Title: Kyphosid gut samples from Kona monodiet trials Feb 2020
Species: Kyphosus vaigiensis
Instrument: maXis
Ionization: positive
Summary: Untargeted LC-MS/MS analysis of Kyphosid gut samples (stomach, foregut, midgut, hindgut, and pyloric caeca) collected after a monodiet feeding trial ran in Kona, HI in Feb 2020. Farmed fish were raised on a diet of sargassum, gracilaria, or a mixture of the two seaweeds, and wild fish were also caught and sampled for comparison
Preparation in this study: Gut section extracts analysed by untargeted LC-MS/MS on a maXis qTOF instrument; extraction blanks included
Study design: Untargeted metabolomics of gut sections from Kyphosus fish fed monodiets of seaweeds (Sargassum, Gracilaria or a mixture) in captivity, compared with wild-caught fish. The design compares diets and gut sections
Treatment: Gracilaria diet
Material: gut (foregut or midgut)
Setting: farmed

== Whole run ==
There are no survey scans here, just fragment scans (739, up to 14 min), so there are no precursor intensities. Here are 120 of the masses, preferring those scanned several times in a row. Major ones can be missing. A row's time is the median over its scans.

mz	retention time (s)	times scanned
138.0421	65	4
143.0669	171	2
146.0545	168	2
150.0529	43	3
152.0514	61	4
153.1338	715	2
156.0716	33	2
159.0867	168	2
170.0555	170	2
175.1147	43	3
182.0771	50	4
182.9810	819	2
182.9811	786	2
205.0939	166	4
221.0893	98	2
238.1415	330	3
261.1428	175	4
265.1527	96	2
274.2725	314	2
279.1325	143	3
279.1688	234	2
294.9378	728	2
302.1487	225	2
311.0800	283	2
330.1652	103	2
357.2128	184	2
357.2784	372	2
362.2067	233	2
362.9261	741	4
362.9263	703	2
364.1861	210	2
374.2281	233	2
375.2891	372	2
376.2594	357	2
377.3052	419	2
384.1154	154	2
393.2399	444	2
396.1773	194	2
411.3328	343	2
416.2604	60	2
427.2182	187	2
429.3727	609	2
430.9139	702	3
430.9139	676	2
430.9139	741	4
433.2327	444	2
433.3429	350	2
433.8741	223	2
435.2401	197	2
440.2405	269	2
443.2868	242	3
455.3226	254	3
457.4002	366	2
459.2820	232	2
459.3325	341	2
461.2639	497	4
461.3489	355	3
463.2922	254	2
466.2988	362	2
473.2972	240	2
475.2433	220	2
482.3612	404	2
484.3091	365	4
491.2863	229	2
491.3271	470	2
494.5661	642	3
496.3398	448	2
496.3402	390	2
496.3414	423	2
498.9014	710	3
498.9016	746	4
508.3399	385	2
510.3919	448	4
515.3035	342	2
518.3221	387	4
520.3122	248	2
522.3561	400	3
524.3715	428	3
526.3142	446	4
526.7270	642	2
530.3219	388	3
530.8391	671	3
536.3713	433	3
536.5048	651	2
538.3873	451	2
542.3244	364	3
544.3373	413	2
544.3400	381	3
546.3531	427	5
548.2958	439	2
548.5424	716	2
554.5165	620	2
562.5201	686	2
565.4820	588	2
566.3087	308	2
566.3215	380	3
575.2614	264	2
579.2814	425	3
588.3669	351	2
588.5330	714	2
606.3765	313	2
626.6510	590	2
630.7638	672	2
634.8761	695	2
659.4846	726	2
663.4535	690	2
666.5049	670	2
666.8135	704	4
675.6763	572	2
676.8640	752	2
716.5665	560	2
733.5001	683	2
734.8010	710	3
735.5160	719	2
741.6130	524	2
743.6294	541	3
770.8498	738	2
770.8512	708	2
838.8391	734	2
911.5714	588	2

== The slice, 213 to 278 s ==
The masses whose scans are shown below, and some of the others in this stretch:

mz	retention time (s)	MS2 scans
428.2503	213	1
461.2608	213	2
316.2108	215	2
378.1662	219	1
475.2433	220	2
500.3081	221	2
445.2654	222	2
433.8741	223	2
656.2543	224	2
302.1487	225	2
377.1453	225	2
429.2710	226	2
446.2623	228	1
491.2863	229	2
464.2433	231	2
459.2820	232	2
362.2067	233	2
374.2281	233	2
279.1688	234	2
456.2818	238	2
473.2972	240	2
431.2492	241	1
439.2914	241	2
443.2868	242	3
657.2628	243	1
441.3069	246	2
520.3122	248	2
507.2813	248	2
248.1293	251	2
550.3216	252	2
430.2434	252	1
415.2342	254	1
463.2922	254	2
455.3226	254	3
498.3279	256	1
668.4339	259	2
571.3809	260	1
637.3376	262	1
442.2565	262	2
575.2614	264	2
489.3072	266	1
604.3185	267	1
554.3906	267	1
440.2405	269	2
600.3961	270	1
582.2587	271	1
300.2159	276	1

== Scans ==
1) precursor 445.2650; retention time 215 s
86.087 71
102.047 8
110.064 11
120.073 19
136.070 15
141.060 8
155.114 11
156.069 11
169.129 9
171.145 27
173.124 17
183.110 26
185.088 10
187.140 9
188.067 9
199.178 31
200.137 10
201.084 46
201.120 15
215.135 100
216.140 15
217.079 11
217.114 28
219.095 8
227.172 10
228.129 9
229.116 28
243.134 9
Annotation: The ion is C20H37N4O7+. A better scan would help confirm this. Much of the strong signal is not assigned to this ion.

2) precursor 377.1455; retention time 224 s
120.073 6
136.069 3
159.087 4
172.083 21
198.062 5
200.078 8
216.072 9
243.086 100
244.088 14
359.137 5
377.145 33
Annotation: Tentatively Riboflavin, Cc1cc2nc3c(=O)[nH]c(=O)nc-3n(CC(O)C(O)C(O)CO)c2cc1C (C17H20N4O6, [M+H]+). Confidence 0.57. Class: Pteridines and derivatives. A better scan would help confirm this.
Possible structures for C17H20N4O6 [M+H]+ (probability):
  Riboflavin, Cc1cc2nc3c(=O)[nH]c(=O)nc-3n(CC(O)C(O)C(O)CO)c2cc1C, p=57%
  Cc1cc2nc3[nH]c(=O)n(CC(O)C(O)C(O)CO)c(=O)c3nc2cc1C, p=8%
  Cc1cc2nc(-c3nnco3)c(=O)n(CC(O)C(O)C(O)CO)c2cc1C, p=7%
  Cc1cccc2c1nc1c(=O)n(C)c(=O)nc-1n2CC(O)C(O)C(O)CO, p=6%
  not listed, p=22%
Assigned peaks:
  243.086 C11H15O6+
  377.145 C17H21N4O6+ precursor

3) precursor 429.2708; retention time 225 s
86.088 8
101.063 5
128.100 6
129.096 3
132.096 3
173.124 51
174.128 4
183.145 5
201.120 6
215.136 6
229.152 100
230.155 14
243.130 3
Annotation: Ion formula probably C20H37N4O6+. Much of the strong signal is not assigned to this ion.

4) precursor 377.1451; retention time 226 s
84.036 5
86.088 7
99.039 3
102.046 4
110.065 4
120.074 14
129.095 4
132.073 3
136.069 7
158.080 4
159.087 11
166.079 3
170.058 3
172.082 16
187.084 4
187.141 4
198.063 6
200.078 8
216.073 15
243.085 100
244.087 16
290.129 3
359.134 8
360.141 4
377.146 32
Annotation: Tentatively Riboflavin, Cc1cc2nc3c(=O)[nH]c(=O)nc-3n(CC(O)C(O)C(O)CO)c2cc1C (C17H20N4O6, [M+H]+). A better scan would help confirm this. Confidence 0.57.
Possible structures for C17H20N4O6 [M+H]+ (probability):
  Riboflavin, Cc1cc2nc3c(=O)[nH]c(=O)nc-3n(CC(O)C(O)C(O)CO)c2cc1C, p=57%
  Cc1cc2nc3[nH]c(=O)n(CC(O)C(O)C(O)CO)c(=O)c3nc2cc1C, p=8%
  Cc1cc2nc(-c3nnco3)c(=O)n(CC(O)C(O)C(O)CO)c2cc1C, p=7%
  Cc1cccc2c1nc1c(=O)n(C)c(=O)nc-1n2CC(O)C(O)C(O)CO, p=6%
  not listed, p=22%
Assigned peaks:
  243.085 C9H13N3O5+•
  359.134 C17H19N4O5+ (H2O lost)
  377.146 C17H21N4O6+ precursor

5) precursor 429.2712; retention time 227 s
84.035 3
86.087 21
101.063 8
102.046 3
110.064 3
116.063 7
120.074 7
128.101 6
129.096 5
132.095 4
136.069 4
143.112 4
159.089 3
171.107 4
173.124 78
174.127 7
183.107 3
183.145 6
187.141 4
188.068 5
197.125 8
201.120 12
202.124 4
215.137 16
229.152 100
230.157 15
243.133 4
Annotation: Ion formula probably C20H37N4O6+. Much of the strong signal is not assigned to this ion.

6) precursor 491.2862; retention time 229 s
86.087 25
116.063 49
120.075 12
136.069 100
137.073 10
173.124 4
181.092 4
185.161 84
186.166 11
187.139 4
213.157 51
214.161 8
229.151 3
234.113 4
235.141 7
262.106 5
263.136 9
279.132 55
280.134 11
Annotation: The ion is C25H39N4O6+. A better scan would help confirm this. Much of the strong signal is not assigned to this ion.

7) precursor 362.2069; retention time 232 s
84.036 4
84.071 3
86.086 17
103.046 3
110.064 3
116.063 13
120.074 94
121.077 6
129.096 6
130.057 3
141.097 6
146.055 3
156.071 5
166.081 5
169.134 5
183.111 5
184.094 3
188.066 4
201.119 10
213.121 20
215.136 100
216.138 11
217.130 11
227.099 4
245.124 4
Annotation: The ion is C19H28N3O4+. A better scan would help confirm this. Much of the strong signal is not assigned to this ion.

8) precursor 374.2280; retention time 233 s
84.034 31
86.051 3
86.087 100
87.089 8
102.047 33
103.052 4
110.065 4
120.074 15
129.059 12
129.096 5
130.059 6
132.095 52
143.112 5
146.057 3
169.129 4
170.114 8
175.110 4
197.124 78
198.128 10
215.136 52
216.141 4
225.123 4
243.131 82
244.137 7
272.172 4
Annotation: The ion is C17H32N3O6+. A better scan would help confirm this. Much of the strong signal is not assigned to this ion.

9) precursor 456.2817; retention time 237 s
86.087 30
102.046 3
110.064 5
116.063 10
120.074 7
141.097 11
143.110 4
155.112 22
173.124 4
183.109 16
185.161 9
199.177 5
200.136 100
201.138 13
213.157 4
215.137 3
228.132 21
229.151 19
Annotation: The ion is C21H38N5O6+. A better scan would help confirm this. Much of the strong signal is not assigned to this ion.

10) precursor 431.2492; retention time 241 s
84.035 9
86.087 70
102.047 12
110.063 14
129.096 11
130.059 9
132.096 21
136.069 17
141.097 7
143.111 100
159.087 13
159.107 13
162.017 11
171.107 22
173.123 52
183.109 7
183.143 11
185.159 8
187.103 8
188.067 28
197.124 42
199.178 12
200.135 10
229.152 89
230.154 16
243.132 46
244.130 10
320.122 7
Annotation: Ion formula probably C19H35N4O7+. A better scan would help confirm this. Much of the strong signal is not assigned to this ion.

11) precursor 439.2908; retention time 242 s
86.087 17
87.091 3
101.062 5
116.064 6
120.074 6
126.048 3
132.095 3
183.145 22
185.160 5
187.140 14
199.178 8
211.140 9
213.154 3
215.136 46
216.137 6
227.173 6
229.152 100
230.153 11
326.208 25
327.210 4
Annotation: Ion formula probably C22H39N4O5+. Much of the strong signal is not assigned to this ion.

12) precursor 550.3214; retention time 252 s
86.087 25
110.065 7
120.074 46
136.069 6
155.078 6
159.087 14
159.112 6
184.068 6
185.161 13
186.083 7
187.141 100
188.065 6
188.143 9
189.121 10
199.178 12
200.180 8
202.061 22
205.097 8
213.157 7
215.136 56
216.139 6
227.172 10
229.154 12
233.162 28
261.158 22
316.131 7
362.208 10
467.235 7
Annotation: The ion is C27H44N5O7+. A better scan would help confirm this.

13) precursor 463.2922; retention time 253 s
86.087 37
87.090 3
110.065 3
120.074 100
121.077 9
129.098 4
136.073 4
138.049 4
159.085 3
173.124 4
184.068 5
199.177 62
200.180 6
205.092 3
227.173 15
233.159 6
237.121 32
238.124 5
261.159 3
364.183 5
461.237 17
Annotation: Ion formula probably C24H39N4O5+. A better scan would help confirm this. Much of the strong signal is not assigned to this ion.

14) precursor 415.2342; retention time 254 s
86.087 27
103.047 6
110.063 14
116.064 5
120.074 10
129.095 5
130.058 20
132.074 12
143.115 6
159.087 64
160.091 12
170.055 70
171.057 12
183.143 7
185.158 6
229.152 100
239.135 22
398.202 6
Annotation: Ion C22H31N4O4+, likely [M+H]+ of C22H30N4O4; structure open. Much of the strong signal is not assigned to this ion.

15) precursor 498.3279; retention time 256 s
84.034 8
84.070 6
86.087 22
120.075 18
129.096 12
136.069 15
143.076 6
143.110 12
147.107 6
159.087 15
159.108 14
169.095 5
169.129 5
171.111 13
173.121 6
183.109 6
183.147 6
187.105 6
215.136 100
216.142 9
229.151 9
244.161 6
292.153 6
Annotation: Ion formula probably C24H44N5O6+. A better scan would help confirm this.

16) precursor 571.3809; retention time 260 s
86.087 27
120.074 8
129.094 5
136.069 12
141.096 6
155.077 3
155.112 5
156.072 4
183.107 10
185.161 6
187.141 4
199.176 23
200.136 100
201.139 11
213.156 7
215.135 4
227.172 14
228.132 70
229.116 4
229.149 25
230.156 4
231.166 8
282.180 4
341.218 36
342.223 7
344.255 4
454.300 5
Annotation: Ion formula probably C27H51N6O7+. Much of the strong signal is not assigned to this ion.

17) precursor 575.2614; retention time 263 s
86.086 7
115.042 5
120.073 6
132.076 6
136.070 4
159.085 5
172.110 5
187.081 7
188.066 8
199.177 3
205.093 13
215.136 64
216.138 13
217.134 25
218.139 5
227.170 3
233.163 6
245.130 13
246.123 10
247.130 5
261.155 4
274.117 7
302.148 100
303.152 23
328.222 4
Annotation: Ion C30H35N6O6+, likely [M+H]+ of C30H34N6O6; structure open. Confidence 0.90. Class: Polypeptides.
Possible structures for C30H34N6O6 [M+H]+ (probability):
  NC(CO)C(=O)NC(Cc1c[nH]c2ccccc12)C(=O)N1CCCC1C(=O)NC(Cc1c[nH]c2ccccc12)C(=O)O (in silico), p=18%
  NC(Cc1c[nH]c2ccccc12)C(=O)NC(CO)C(=O)N1CCCC1C(=O)NC(Cc1c[nH]c2ccccc12)C(=O)O (in silico), p=5%
  not listed, p=77%
Assigned peaks:
  188.066 C6H10N3O4+
  205.093 C6H13N4O4+
  217.134 C13H17N2O+
  246.123 C13H16N3O2+
  261.155 C10H21N4O4+

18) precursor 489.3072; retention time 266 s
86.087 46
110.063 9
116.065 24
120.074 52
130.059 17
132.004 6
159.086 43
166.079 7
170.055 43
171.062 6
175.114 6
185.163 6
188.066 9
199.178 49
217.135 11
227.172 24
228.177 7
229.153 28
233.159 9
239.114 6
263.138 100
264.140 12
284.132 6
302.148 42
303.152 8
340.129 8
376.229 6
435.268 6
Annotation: The ion is C26H41N4O5+. A better scan would help confirm this.

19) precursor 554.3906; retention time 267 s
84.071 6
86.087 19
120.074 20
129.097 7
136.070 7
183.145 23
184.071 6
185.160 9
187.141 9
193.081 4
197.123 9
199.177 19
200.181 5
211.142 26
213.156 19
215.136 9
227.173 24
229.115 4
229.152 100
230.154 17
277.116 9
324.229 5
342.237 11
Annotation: The ion is C28H52N5O6+. A better scan would help confirm this.

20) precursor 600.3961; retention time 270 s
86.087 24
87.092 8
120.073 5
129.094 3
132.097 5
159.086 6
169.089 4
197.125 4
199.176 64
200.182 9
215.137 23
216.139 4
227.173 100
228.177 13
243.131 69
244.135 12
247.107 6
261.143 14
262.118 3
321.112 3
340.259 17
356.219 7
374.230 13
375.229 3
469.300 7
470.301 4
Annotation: Ion C29H54N5O8+, likely [M+H]+ of C29H53N5O8; structure open.

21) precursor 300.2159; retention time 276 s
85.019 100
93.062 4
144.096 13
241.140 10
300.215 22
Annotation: Ion formula probably C16H30NO4+. A better scan would help confirm this. Much of the strong signal is not assigned to this ion.

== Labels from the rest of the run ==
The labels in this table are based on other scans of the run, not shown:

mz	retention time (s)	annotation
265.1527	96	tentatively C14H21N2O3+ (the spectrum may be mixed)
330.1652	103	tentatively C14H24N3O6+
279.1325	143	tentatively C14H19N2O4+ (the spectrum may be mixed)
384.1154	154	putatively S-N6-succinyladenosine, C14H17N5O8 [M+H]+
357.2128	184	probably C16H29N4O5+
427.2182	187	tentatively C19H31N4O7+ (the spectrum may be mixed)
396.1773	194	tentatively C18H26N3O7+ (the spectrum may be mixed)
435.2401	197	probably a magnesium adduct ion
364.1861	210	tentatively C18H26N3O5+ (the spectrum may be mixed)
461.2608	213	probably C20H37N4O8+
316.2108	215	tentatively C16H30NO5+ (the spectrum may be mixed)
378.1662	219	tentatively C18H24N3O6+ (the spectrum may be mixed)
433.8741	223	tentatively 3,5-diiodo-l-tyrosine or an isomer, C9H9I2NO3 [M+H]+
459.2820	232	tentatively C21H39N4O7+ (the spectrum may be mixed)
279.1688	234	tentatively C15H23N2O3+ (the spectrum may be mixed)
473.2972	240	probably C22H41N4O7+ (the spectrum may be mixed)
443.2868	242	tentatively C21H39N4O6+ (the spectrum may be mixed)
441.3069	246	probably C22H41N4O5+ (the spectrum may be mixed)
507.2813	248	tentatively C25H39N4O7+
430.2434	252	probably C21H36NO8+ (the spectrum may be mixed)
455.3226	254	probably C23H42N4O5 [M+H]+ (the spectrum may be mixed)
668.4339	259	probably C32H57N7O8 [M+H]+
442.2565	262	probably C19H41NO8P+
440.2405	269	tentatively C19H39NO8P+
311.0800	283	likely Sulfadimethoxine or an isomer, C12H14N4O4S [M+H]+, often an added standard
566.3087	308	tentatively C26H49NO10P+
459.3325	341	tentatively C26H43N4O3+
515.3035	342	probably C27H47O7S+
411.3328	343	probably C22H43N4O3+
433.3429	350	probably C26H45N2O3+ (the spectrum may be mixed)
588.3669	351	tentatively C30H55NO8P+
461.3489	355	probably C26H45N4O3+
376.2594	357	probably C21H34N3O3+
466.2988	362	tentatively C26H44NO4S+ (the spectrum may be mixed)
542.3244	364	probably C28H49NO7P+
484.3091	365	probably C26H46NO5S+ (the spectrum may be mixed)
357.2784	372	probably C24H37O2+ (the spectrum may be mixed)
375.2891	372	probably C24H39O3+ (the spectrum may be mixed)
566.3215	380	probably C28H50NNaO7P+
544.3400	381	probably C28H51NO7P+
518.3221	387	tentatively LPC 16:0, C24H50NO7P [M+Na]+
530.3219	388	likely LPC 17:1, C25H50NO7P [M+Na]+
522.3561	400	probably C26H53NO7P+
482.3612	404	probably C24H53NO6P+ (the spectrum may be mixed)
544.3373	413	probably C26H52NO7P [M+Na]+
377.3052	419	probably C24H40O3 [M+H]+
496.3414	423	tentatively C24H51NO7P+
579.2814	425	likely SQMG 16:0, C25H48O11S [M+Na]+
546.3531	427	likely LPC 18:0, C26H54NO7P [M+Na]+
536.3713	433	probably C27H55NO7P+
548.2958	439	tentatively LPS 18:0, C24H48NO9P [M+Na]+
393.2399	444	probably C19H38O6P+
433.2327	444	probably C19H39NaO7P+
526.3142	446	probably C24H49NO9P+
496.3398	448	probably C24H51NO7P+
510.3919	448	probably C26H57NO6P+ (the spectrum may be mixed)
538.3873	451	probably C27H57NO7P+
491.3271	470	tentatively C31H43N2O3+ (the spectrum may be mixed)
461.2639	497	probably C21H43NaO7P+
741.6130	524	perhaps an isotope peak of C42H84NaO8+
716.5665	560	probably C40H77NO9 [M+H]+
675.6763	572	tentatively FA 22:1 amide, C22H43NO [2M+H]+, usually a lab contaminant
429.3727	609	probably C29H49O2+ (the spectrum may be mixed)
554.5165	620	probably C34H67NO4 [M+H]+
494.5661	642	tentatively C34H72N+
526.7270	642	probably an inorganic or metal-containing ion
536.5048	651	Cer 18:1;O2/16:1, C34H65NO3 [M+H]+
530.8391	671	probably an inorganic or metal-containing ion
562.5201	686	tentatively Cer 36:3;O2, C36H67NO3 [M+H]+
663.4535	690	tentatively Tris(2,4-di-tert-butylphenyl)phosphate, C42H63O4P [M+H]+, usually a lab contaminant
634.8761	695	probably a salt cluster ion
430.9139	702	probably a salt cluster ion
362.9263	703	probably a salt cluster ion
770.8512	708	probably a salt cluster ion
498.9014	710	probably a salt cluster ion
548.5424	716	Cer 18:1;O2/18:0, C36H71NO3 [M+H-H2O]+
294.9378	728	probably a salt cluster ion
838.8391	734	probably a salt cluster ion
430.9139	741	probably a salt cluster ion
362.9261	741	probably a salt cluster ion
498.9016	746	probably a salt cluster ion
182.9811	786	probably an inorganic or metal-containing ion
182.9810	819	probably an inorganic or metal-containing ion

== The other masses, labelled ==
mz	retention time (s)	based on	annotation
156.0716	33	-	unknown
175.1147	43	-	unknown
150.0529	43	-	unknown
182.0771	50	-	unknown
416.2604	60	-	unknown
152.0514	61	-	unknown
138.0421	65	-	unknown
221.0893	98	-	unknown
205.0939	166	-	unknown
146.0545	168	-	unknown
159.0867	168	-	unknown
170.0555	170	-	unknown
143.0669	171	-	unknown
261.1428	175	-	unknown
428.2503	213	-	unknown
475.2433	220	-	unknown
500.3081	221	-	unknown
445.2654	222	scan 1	probably C20H37N4O7+ (the spectrum may be mixed)
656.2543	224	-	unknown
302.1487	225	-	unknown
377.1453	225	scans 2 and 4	tentatively Riboflavin, C17H20N4O6 [M+H]+
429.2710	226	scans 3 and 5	tentatively C20H37N4O6+ (the spectrum may be mixed)
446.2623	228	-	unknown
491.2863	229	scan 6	probably C25H39N4O6+ (the spectrum may be mixed)
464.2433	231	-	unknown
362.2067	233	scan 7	probably C19H28N3O4+ (the spectrum may be mixed)
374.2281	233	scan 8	probably C17H32N3O6+ (the spectrum may be mixed)
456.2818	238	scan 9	probably C21H38N5O6+ (the spectrum may be mixed)
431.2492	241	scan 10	tentatively C19H35N4O7+ (the spectrum may be mixed)
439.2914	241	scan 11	tentatively C22H39N4O5+ (the spectrum may be mixed)
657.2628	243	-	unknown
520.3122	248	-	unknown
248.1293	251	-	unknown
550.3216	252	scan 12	probably C27H44N5O7+
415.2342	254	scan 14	probably C22H30N4O4 [M+H]+ (the spectrum may be mixed)
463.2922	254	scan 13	tentatively C24H39N4O5+ (the spectrum may be mixed)
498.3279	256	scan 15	tentatively C24H44N5O6+
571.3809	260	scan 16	tentatively C27H51N6O7+ (the spectrum may be mixed)
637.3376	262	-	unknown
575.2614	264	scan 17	probably C30H34N6O6 [M+H]+
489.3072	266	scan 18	probably C26H41N4O5+
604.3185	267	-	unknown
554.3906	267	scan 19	probably C28H52N5O6+
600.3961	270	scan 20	probably C29H53N5O8 [M+H]+
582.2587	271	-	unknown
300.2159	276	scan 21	tentatively C16H30NO4+ (the spectrum may be mixed)
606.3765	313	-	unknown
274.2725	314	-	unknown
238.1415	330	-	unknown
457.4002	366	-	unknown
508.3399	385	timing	probably [M+H]+ of the molecule that gives 530.3219 (likely LPC 17:1)
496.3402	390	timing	probably [M+H]+ of the molecule that gives 518.3221 (tentatively LPC 16:0)
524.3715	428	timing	probably [M+H]+ of the molecule that gives 546.3531 (likely LPC 18:0)
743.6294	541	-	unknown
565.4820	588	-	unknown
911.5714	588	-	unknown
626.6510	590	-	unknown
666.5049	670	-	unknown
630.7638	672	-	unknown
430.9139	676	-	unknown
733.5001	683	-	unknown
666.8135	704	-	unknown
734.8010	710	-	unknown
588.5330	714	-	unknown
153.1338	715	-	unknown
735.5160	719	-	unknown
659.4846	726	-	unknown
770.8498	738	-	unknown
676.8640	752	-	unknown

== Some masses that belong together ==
- At 387 s, 2 masses probably come from one molecule, tentatively LPC 16:0 (C24H50NO7P): 518.3221 [M+Na]+ and 496.3402 [M+H]+.
- At 388 s, 2 masses probably come from one molecule, likely LPC 17:1 (C25H50NO7P): 530.3219 [M+Na]+ and 508.3399 [M+H]+.
- At 427 s, 2 masses probably come from one molecule, likely LPC 18:0 (C26H54NO7P): 546.3531 [M+Na]+ and 524.3715 [M+H]+.